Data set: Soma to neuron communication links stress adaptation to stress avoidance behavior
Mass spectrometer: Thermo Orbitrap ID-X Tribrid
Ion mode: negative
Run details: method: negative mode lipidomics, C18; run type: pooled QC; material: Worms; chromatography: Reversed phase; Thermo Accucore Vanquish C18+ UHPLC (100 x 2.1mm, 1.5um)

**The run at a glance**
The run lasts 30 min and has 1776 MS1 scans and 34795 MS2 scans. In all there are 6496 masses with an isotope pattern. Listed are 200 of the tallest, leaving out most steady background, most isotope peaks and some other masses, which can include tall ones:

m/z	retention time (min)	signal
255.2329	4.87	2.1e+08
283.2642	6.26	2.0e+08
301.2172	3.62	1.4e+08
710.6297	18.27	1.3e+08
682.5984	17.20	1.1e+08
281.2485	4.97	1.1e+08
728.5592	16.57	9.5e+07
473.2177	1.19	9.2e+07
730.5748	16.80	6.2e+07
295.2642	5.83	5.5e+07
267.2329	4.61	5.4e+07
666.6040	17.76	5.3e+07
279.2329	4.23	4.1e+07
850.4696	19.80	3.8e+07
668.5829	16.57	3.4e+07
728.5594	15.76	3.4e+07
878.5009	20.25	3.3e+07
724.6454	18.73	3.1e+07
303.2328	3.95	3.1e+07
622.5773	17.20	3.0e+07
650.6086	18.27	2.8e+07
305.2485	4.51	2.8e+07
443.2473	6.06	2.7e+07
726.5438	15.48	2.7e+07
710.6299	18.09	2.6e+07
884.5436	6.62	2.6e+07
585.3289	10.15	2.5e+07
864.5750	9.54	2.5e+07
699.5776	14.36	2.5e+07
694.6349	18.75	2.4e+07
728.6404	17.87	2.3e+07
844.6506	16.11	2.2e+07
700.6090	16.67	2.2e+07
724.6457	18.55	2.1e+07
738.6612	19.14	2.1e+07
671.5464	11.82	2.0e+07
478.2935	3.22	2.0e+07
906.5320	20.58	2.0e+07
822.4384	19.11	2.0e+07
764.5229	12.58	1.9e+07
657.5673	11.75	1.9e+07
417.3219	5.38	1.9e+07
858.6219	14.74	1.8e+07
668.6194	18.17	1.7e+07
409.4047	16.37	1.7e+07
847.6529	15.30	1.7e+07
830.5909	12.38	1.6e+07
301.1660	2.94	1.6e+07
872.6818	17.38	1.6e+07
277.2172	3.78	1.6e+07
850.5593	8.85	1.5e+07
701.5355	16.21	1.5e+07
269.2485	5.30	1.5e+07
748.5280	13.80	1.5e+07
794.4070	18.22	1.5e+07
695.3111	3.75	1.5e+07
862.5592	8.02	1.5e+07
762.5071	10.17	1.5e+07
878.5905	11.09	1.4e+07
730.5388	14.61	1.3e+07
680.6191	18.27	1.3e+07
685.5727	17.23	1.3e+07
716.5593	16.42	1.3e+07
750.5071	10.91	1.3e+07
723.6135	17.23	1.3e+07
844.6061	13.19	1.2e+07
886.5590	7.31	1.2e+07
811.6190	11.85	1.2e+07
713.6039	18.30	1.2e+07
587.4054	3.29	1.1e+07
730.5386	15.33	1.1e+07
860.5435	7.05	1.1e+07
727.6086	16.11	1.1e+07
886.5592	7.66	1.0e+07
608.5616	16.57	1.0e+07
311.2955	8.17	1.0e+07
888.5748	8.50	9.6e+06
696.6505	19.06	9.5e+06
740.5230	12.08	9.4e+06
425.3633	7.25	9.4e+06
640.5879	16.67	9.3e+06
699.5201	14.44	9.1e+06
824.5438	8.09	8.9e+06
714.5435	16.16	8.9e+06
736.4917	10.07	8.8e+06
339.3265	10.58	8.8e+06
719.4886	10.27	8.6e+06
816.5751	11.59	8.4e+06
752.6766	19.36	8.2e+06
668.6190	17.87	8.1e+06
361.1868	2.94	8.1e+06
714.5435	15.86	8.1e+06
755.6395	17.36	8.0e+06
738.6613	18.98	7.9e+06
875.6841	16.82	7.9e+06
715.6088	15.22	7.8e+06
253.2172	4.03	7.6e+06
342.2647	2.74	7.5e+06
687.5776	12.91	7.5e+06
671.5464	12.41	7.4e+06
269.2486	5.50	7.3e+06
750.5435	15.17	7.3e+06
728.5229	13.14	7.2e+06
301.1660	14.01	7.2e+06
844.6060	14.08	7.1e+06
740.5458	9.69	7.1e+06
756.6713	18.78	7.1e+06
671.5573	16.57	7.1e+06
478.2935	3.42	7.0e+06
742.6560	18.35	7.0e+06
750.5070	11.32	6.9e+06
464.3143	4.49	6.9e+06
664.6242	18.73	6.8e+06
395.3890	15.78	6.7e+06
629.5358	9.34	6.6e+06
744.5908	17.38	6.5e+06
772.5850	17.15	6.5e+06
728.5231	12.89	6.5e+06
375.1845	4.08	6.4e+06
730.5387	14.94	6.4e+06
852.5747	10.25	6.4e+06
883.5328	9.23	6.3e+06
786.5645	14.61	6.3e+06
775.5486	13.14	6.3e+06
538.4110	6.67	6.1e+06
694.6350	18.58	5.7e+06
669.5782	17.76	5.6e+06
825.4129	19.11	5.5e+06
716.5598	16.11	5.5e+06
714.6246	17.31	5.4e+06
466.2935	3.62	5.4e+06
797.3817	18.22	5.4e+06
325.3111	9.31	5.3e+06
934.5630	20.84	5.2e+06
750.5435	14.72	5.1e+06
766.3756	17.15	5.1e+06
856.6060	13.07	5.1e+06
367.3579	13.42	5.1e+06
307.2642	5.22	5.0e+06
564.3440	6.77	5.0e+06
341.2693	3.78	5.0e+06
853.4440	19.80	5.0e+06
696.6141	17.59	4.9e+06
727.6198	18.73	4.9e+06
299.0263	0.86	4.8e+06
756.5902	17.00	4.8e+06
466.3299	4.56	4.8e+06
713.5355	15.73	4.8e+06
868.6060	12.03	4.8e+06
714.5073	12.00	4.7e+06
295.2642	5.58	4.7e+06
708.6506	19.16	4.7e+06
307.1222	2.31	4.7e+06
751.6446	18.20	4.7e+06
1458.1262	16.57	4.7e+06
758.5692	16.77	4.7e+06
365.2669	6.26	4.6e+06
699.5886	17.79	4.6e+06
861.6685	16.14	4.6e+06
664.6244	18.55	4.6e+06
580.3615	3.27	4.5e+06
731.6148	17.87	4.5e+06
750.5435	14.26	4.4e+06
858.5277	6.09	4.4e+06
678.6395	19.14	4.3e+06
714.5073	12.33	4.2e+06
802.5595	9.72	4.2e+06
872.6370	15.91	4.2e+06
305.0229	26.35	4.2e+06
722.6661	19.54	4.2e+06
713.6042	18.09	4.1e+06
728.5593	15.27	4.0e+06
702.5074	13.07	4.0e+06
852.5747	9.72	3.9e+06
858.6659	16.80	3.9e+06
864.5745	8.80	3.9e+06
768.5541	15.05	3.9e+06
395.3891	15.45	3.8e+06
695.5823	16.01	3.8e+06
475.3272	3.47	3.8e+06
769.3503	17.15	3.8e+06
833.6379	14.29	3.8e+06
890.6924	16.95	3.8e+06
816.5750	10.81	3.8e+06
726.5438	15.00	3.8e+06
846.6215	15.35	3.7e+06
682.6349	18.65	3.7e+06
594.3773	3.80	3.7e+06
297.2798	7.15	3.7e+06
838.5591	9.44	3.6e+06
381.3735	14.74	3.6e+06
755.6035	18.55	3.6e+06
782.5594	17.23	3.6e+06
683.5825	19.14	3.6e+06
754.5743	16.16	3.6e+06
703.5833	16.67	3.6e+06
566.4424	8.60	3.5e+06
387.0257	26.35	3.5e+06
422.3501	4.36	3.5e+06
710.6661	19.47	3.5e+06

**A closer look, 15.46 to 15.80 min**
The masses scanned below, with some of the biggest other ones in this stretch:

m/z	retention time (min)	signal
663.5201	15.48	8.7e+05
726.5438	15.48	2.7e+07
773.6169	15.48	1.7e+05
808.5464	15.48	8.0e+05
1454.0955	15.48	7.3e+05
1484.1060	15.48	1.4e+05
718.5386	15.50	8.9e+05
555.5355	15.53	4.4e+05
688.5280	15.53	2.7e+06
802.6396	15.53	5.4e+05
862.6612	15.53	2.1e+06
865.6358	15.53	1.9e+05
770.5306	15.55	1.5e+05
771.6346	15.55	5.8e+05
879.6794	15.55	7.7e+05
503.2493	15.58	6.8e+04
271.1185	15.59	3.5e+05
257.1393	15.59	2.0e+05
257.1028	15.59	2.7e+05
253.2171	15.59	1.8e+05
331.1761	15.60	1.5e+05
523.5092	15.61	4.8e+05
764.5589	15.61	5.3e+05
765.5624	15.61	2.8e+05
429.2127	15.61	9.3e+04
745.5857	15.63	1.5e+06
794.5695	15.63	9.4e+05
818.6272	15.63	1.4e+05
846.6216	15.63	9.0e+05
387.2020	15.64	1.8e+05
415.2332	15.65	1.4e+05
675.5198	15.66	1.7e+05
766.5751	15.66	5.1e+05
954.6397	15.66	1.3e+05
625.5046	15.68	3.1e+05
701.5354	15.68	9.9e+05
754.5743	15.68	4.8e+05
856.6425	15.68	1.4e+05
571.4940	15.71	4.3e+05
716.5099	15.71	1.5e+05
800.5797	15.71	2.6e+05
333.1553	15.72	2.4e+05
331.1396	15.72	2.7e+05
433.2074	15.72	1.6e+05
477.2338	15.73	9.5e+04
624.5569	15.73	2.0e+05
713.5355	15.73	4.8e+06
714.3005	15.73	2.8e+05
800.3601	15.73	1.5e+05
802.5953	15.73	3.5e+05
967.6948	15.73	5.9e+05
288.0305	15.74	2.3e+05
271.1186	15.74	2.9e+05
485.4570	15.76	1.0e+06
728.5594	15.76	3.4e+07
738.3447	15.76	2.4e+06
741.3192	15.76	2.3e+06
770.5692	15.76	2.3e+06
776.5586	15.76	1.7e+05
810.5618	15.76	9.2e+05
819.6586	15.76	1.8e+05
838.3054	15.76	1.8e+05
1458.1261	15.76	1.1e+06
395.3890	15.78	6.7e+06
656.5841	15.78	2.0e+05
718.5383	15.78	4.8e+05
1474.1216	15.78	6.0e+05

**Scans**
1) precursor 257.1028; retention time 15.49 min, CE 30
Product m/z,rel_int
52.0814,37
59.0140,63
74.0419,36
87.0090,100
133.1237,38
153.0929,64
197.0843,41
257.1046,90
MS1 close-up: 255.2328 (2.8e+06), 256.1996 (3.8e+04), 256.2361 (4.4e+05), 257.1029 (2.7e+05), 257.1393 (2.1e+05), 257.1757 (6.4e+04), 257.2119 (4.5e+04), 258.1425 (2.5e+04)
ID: Best ion formula, uncertain: C12H17O6-. The spectrum may be mixed.
Peak formulas, by exact mass: m/z 59.0140 C2H3O2-; m/z 87.0090 C3H3O3-; m/z 153.0929 C9H13O2-; m/z 257.1046 C12H17O6- (precursor)

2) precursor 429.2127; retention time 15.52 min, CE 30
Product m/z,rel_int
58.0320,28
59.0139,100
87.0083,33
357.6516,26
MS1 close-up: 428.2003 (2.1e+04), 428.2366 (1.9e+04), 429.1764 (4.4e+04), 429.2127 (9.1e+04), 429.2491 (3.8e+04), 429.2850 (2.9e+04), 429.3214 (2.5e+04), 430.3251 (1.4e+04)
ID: Best ion formula, uncertain: C21H33O9-. A better scan would help confirm this. The spectrum may be mixed.
Peak formulas, by exact mass: m/z 59.0139 C2H3O2-; m/z 87.0083 C3H3O3-

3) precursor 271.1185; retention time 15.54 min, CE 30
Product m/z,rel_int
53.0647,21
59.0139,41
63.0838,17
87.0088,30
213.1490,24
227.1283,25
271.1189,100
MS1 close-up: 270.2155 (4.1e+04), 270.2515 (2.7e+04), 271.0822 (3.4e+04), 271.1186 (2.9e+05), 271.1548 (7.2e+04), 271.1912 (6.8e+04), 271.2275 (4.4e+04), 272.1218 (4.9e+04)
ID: Best ion formula, uncertain: C13H19O6-.
Peak formulas, by exact mass: m/z 59.0139 C2H3O2-; m/z 87.0088 C3H3O3-; m/z 227.1283 C12H19O4- loss of CO2; m/z 271.1189 C13H19O6- (precursor)

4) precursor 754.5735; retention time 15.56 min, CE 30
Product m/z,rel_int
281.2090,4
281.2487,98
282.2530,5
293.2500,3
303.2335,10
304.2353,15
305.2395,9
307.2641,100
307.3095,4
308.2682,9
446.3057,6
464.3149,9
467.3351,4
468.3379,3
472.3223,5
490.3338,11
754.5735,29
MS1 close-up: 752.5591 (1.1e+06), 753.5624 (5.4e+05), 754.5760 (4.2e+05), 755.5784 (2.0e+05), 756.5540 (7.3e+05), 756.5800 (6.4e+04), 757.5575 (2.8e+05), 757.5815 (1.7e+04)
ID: C43H81NO7P-; most likely C43H82NO7P as [M-H]-. No structure assigned.
Peak formulas, by exact mass: m/z 281.2487 C18H33O2-; m/z 303.2335 C20H31O2-; m/z 307.2641 C20H35O2-; m/z 464.3149 C23H47NO6P-; m/z 754.5735 C43H81NO7P- (precursor)

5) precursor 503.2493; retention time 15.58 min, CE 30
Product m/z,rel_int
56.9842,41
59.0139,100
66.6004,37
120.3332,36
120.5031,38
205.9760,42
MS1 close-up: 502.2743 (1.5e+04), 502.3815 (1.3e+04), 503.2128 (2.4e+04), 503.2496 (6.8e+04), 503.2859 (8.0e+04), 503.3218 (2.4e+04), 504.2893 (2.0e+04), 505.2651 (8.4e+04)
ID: Best ion formula, uncertain: C24H39O11-. This ion alone may not settle the call. Much of the strong signal is not assigned to this ion. The spectrum may be mixed.

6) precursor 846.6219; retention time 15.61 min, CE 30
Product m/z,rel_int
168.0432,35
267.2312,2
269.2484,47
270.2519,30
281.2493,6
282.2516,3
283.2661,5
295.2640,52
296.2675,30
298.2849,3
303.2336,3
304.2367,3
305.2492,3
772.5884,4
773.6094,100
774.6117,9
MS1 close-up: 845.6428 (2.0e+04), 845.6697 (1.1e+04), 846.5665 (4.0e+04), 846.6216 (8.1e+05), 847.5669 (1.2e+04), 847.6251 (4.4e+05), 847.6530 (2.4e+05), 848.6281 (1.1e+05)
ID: Level 3: PC 17:0_19:1 | C44H86NO8P | [M+CH3COO]-. Chain lengths come from the fragments; sn-positions and double-bond positions are open.
Peak formulas, by exact mass: m/z 168.0432 C4H11NO4P-; m/z 269.2484 C17H33O2-; m/z 281.2493 C18H33O2-; m/z 295.2640 C19H35O2-

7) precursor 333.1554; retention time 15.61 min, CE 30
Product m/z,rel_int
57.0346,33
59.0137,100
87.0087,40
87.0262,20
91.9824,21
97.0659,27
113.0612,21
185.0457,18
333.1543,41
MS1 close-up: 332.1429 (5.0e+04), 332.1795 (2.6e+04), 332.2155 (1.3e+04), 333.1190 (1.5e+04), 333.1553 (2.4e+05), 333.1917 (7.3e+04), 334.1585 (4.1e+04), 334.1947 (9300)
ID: Ion formula C15H25O8-; adduct and structure open.
Peak formulas, by exact mass: m/z 57.0346 C3H5O-; m/z 59.0137 C2H3O2-; m/z 87.0087 C3H3O3-; m/z 97.0659 C6H9O-; m/z 113.0612 C6H9O2-; m/z 185.0457 C8H9O5-; m/z 333.1543 C15H25O8- (precursor)

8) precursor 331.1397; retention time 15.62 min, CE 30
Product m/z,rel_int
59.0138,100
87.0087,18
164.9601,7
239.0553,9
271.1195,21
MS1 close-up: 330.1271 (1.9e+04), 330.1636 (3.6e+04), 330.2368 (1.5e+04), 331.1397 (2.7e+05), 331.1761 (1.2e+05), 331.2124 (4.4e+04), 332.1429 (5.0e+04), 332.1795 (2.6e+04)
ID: Ion formula C15H23O8-; adduct and structure open.
Peak formulas, by exact mass: m/z 59.0138 C2H3O2-; m/z 87.0087 C3H3O3-; m/z 271.1195 C13H19O6- loss of C2H4O2

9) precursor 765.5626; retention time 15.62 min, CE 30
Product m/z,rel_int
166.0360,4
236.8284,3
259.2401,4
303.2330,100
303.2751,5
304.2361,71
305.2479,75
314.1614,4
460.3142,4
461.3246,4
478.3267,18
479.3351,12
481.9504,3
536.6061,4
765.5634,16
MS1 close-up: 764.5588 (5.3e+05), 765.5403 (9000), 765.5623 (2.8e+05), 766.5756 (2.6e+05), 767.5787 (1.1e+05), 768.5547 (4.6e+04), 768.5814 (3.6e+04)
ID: Best ion formula, uncertain: C44H79NO7P-.

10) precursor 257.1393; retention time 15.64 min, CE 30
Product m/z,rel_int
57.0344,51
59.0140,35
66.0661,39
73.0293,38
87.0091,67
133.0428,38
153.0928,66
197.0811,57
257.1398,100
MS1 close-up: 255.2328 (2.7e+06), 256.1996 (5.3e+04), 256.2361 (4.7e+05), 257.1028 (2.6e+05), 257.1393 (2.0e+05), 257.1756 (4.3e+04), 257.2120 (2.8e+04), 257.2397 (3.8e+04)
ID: Ion formula C13H21O5-; adduct and structure open.
Peak formulas, by exact mass: m/z 57.0344 C3H5O-; m/z 59.0140 C2H3O2-; m/z 73.0293 C3H5O2-; m/z 87.0091 C3H3O3-; m/z 153.0928 C9H13O2-; m/z 197.0811 C10H13O4- loss of C3H8O; m/z 257.1398 C13H21O5- (precursor)

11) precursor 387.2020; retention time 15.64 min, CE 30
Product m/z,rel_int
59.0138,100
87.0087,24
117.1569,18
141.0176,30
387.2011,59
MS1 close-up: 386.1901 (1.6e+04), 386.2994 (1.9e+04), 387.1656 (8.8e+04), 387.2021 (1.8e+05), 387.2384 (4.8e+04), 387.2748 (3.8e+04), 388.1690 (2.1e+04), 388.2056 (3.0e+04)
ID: Ion formula C19H31O8-; adduct and structure open.
Peak formulas, by exact mass: m/z 59.0138 C2H3O2-; m/z 87.0087 C3H3O3-; m/z 387.2011 C19H31O8- (precursor)

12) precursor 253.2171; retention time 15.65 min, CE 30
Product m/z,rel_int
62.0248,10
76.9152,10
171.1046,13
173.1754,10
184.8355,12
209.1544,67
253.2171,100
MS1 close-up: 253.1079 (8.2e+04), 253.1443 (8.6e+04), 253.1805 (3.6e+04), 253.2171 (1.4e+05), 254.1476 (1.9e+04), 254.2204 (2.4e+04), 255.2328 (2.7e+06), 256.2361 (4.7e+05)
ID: Ion formula C16H29O2-; adduct and structure open.
Peak formulas, by exact mass: m/z 209.1544 C13H21O2- loss of C3H8; m/z 253.2171 C16H29O2- (precursor)

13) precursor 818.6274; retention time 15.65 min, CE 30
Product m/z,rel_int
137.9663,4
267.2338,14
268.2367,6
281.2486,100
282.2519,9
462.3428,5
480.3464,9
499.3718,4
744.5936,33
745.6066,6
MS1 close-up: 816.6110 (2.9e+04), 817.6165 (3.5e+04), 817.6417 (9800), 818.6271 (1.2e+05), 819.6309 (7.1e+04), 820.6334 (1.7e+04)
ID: Ion formula C45H89NO9P-; adduct and structure open. Likely class: Glycerophospholipids.
Peak formulas, by exact mass: m/z 267.2338 C17H31O2-; m/z 281.2486 C18H33O2-; m/z 480.3464 C24H51NO6P-

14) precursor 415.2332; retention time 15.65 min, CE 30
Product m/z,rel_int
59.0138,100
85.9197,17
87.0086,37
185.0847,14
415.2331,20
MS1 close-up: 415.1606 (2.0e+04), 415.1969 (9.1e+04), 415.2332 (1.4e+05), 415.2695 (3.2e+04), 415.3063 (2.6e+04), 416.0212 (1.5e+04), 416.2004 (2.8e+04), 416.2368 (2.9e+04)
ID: Ion formula C21H35O8-; adduct and structure open.
Peak formulas, by exact mass: m/z 59.0138 C2H3O2-; m/z 87.0086 C3H3O3-; m/z 415.2331 C21H35O8- (precursor)

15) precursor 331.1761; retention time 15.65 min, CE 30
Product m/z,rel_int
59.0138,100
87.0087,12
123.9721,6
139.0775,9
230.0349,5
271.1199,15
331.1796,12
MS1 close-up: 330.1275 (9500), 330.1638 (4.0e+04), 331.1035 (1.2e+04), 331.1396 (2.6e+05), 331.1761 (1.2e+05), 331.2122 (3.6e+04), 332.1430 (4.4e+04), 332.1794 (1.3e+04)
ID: Ion formula C16H27O7-; adduct and structure open.
Peak formulas, by exact mass: m/z 59.0138 C2H3O2-; m/z 87.0087 C3H3O3-; m/z 331.1796 C16H27O7- (precursor)

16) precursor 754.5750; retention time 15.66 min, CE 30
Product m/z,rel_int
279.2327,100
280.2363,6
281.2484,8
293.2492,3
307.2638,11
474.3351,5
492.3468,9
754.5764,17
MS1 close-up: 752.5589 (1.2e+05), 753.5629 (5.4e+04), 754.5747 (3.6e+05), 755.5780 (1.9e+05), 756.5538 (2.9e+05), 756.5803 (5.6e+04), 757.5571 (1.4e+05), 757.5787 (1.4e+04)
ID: C43H81NO7P-; most likely C43H82NO7P as [M-H]-. No structure assigned. Likely class: Glycerophospholipids.
Peak formulas, by exact mass: m/z 279.2327 C18H31O2-; m/z 281.2484 C18H33O2-; m/z 307.2638 C20H35O2-; m/z 474.3351 C25H49NO5P-; m/z 492.3468 C25H51NO6P-; m/z 754.5764 C43H81NO7P- (precursor)

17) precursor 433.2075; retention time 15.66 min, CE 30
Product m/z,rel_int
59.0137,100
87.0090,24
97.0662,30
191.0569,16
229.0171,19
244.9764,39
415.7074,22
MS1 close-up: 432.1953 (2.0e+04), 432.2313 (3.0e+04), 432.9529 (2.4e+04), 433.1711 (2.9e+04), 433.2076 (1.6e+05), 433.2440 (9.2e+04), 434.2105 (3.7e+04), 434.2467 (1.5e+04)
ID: Ion formula C20H33O10-; adduct and structure open. This ion alone may not settle the call.
Peak formulas, by exact mass: m/z 59.0137 C2H3O2-; m/z 87.0090 C3H3O3-; m/z 97.0662 C6H9O-; m/z 191.0569 C7H11O6-

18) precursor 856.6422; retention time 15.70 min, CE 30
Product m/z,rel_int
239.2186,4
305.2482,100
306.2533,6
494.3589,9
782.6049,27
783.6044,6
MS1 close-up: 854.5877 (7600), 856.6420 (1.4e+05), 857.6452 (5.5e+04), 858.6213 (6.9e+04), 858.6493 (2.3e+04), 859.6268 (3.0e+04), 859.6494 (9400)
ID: C48H91NO9P-; most likely C46H88NO7P as [M+CH3COO]-. No structure assigned.
Peak formulas, by exact mass: m/z 305.2482 C20H33O2-; m/z 782.6049 C45H85NO7P- loss of C3H6O2

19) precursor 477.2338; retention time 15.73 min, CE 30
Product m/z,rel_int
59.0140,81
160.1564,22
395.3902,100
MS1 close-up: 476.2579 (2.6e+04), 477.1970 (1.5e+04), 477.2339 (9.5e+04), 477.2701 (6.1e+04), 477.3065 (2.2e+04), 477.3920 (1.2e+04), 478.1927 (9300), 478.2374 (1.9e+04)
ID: Ion formula C22H37O11-; adduct and structure open. A better scan would help confirm this. Much of the strong signal is not assigned to this ion. The spectrum may be mixed.

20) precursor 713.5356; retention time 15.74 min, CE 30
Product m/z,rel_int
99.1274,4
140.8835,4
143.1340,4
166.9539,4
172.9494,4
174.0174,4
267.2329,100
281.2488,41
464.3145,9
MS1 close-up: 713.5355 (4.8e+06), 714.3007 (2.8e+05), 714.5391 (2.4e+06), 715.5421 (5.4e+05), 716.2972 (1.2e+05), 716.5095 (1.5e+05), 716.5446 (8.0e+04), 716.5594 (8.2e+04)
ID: Best ion formula, uncertain: C44H73O7-. A better scan would help confirm this.
Peak formulas, by exact mass: m/z 267.2329 C17H31O2-; m/z 281.2488 C18H33O2-

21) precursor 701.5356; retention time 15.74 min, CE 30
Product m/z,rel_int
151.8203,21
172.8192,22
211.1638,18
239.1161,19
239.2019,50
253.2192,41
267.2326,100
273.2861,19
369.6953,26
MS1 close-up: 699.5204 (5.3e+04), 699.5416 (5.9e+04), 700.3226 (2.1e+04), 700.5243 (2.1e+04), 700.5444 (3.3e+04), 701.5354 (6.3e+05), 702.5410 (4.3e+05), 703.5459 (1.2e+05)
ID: Best ion formula, uncertain: C43H73O7-. A better scan would help confirm this.

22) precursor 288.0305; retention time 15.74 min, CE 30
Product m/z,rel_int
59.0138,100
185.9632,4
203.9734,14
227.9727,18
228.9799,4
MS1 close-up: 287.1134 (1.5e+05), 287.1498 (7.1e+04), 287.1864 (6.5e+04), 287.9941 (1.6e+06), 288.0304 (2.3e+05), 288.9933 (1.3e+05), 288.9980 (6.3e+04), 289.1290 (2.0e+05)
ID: Formula candidates: C11H12Cl2N3O2-, score 0.28. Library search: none. The spectrum may be mixed.

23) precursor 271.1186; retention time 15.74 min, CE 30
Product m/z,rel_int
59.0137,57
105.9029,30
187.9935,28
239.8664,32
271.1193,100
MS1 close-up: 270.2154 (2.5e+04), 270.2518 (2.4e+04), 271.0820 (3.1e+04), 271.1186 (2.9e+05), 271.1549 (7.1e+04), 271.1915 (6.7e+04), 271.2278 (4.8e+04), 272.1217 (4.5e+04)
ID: Best ion formula, uncertain: C13H19O6-. A better scan would help confirm this.

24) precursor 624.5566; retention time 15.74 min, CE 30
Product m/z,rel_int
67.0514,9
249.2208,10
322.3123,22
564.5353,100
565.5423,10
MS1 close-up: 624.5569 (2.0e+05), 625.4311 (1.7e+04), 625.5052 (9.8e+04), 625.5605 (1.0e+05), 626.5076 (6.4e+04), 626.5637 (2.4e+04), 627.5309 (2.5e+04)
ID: Tentatively the lipid Cer 36:1;O2 (C36H71NO3, [M+CH3COO]-).
Peak formulas, by exact mass: m/z 322.3123 C21H40NO-; m/z 564.5353 C36H70NO3- loss of C2H4O2

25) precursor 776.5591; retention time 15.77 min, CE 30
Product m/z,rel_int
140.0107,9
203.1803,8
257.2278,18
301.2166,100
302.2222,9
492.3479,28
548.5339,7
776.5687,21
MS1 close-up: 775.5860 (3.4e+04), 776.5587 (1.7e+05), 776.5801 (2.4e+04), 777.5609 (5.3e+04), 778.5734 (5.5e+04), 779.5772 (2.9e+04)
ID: This mass peaks at the same time as that of scan 4, and together they fit one molecule, C43H82NO7P, as [M-H]- there and [M+Na-2H]- here. From this scan alone: C45H79NO7P-; most likely C45H80NO7P as [M-H]-. No structure assigned.
Peak formulas, by exact mass: m/z 203.1803 C15H23-; m/z 257.2278 C19H29-; m/z 301.2166 C20H29O2-; m/z 776.5687 C45H79NO7P- (precursor)

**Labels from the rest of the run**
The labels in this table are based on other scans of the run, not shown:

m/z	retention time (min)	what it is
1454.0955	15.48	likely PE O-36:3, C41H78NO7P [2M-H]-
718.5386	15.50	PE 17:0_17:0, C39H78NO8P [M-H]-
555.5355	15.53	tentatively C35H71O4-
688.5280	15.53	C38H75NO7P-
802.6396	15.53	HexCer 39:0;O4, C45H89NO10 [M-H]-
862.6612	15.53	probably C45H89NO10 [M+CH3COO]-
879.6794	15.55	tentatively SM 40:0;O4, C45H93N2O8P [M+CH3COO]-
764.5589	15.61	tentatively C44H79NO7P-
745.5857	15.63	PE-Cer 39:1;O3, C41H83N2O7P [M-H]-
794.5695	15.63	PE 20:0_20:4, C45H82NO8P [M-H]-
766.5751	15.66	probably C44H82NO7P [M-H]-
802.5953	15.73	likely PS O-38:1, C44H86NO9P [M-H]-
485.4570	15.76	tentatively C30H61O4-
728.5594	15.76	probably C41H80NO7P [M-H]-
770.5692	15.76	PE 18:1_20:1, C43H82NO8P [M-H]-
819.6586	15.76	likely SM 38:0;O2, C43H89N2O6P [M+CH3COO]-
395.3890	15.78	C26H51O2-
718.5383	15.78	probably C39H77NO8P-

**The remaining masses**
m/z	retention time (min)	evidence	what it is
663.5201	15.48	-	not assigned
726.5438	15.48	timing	probably [M-H]- of the molecule that gives 1454.0955 (likely PE O-36:3)
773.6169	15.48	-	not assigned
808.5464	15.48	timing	probably [M-H+CH3COONa]- of the molecule that gives 1454.0955 (likely PE O-36:3)
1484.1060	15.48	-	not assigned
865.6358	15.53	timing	probably [M+NO3]- of the molecule that gives 802.6396 (HexCer 39:0;O4)
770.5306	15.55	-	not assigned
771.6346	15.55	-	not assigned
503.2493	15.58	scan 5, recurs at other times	tentatively C24H39O11- (the spectrum may be mixed) (perhaps background, or a peak's tail)
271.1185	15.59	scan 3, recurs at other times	tentatively C13H19O6- (perhaps background, or a peak's tail)
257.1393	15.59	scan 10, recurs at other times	C13H21O5- (perhaps background, or a peak's tail)
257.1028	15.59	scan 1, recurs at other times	tentatively C12H17O6- (the spectrum may be mixed) (perhaps background, or a peak's tail)
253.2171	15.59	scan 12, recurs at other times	C16H29O2- (perhaps background, or a peak's tail)
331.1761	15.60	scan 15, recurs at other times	C16H27O7- (perhaps background, or a peak's tail)
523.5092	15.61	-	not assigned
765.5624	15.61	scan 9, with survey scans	probably an isotope peak of 764.5589
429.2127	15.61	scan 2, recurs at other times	tentatively C21H33O9- (the spectrum may be mixed) (perhaps background, or a peak's tail)
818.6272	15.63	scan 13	C45H89NO9P-
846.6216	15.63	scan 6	PC 17:0_19:1, C44H86NO8P [M+CH3COO]-
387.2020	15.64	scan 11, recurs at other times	C19H31O8- (perhaps background, or a peak's tail)
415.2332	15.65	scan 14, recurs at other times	C21H35O8- (perhaps background, or a peak's tail)
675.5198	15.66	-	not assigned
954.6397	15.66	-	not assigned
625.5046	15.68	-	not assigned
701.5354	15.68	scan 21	tentatively C43H73O7-
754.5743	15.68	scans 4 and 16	probably C43H82NO7P [M-H]-
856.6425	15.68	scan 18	probably C46H88NO7P [M+CH3COO]-
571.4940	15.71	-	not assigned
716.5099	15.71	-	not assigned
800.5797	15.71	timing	probably [M+HCOO]- of the molecule that gives 754.5743 (C43H82NO7P)
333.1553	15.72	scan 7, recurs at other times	C15H25O8- (perhaps background, or a peak's tail)
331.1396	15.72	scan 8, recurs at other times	C15H23O8- (perhaps background, or a peak's tail)
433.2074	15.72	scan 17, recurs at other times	probably C20H33O10- (perhaps background, or a peak's tail)
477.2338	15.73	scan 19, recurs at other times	probably C22H37O11- (the spectrum may be mixed) (perhaps background, or a peak's tail)
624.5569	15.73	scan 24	tentatively Cer 36:1;O2, C36H71NO3 [M+CH3COO]-
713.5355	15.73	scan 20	tentatively C44H73O7-
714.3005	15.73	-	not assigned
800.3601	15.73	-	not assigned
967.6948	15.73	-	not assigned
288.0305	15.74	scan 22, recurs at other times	not assigned (perhaps background, or a peak's tail)
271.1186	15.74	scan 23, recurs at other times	tentatively C13H19O6- (perhaps background, or a peak's tail)
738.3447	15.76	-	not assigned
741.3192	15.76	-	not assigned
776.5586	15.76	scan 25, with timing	probably C45H80NO7P [M-H]-, though it may just be [M+Na-2H]- of the molecule that gives 754.5743 (C43H82NO7P)
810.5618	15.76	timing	probably [M-H+CH3COONa]- of the molecule that gives 728.5594 (C41H80NO7P)
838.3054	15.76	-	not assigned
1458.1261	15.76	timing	probably [2M-H]- of the molecule that gives 728.5594 (C41H80NO7P)
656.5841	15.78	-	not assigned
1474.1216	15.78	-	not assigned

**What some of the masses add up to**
- At 15.48 min, 3 masses probably come from one molecule, likely PE O-36:3 (C41H78NO7P): 1454.0955 [2M-H]-, 726.5438 [M-H]- and 808.5464 [M-H+CH3COONa]-.
- At 15.53 min, 2 masses probably come from one molecule, HexCer 39:0;O4 (C45H89NO10): 802.6396 [M-H]- and 865.6358 [M+NO3]-.
- At 15.68 min, 2 masses probably come from one molecule, C43H82NO7P: 754.5743 [M-H]- and 800.5797 [M+HCOO]-.
- At 15.76 min, 3 masses probably come from one molecule, C41H80NO7P: 728.5594 [M-H]-, 810.5618 [M-H+CH3COONa]- and 1458.1261 [2M-H]-.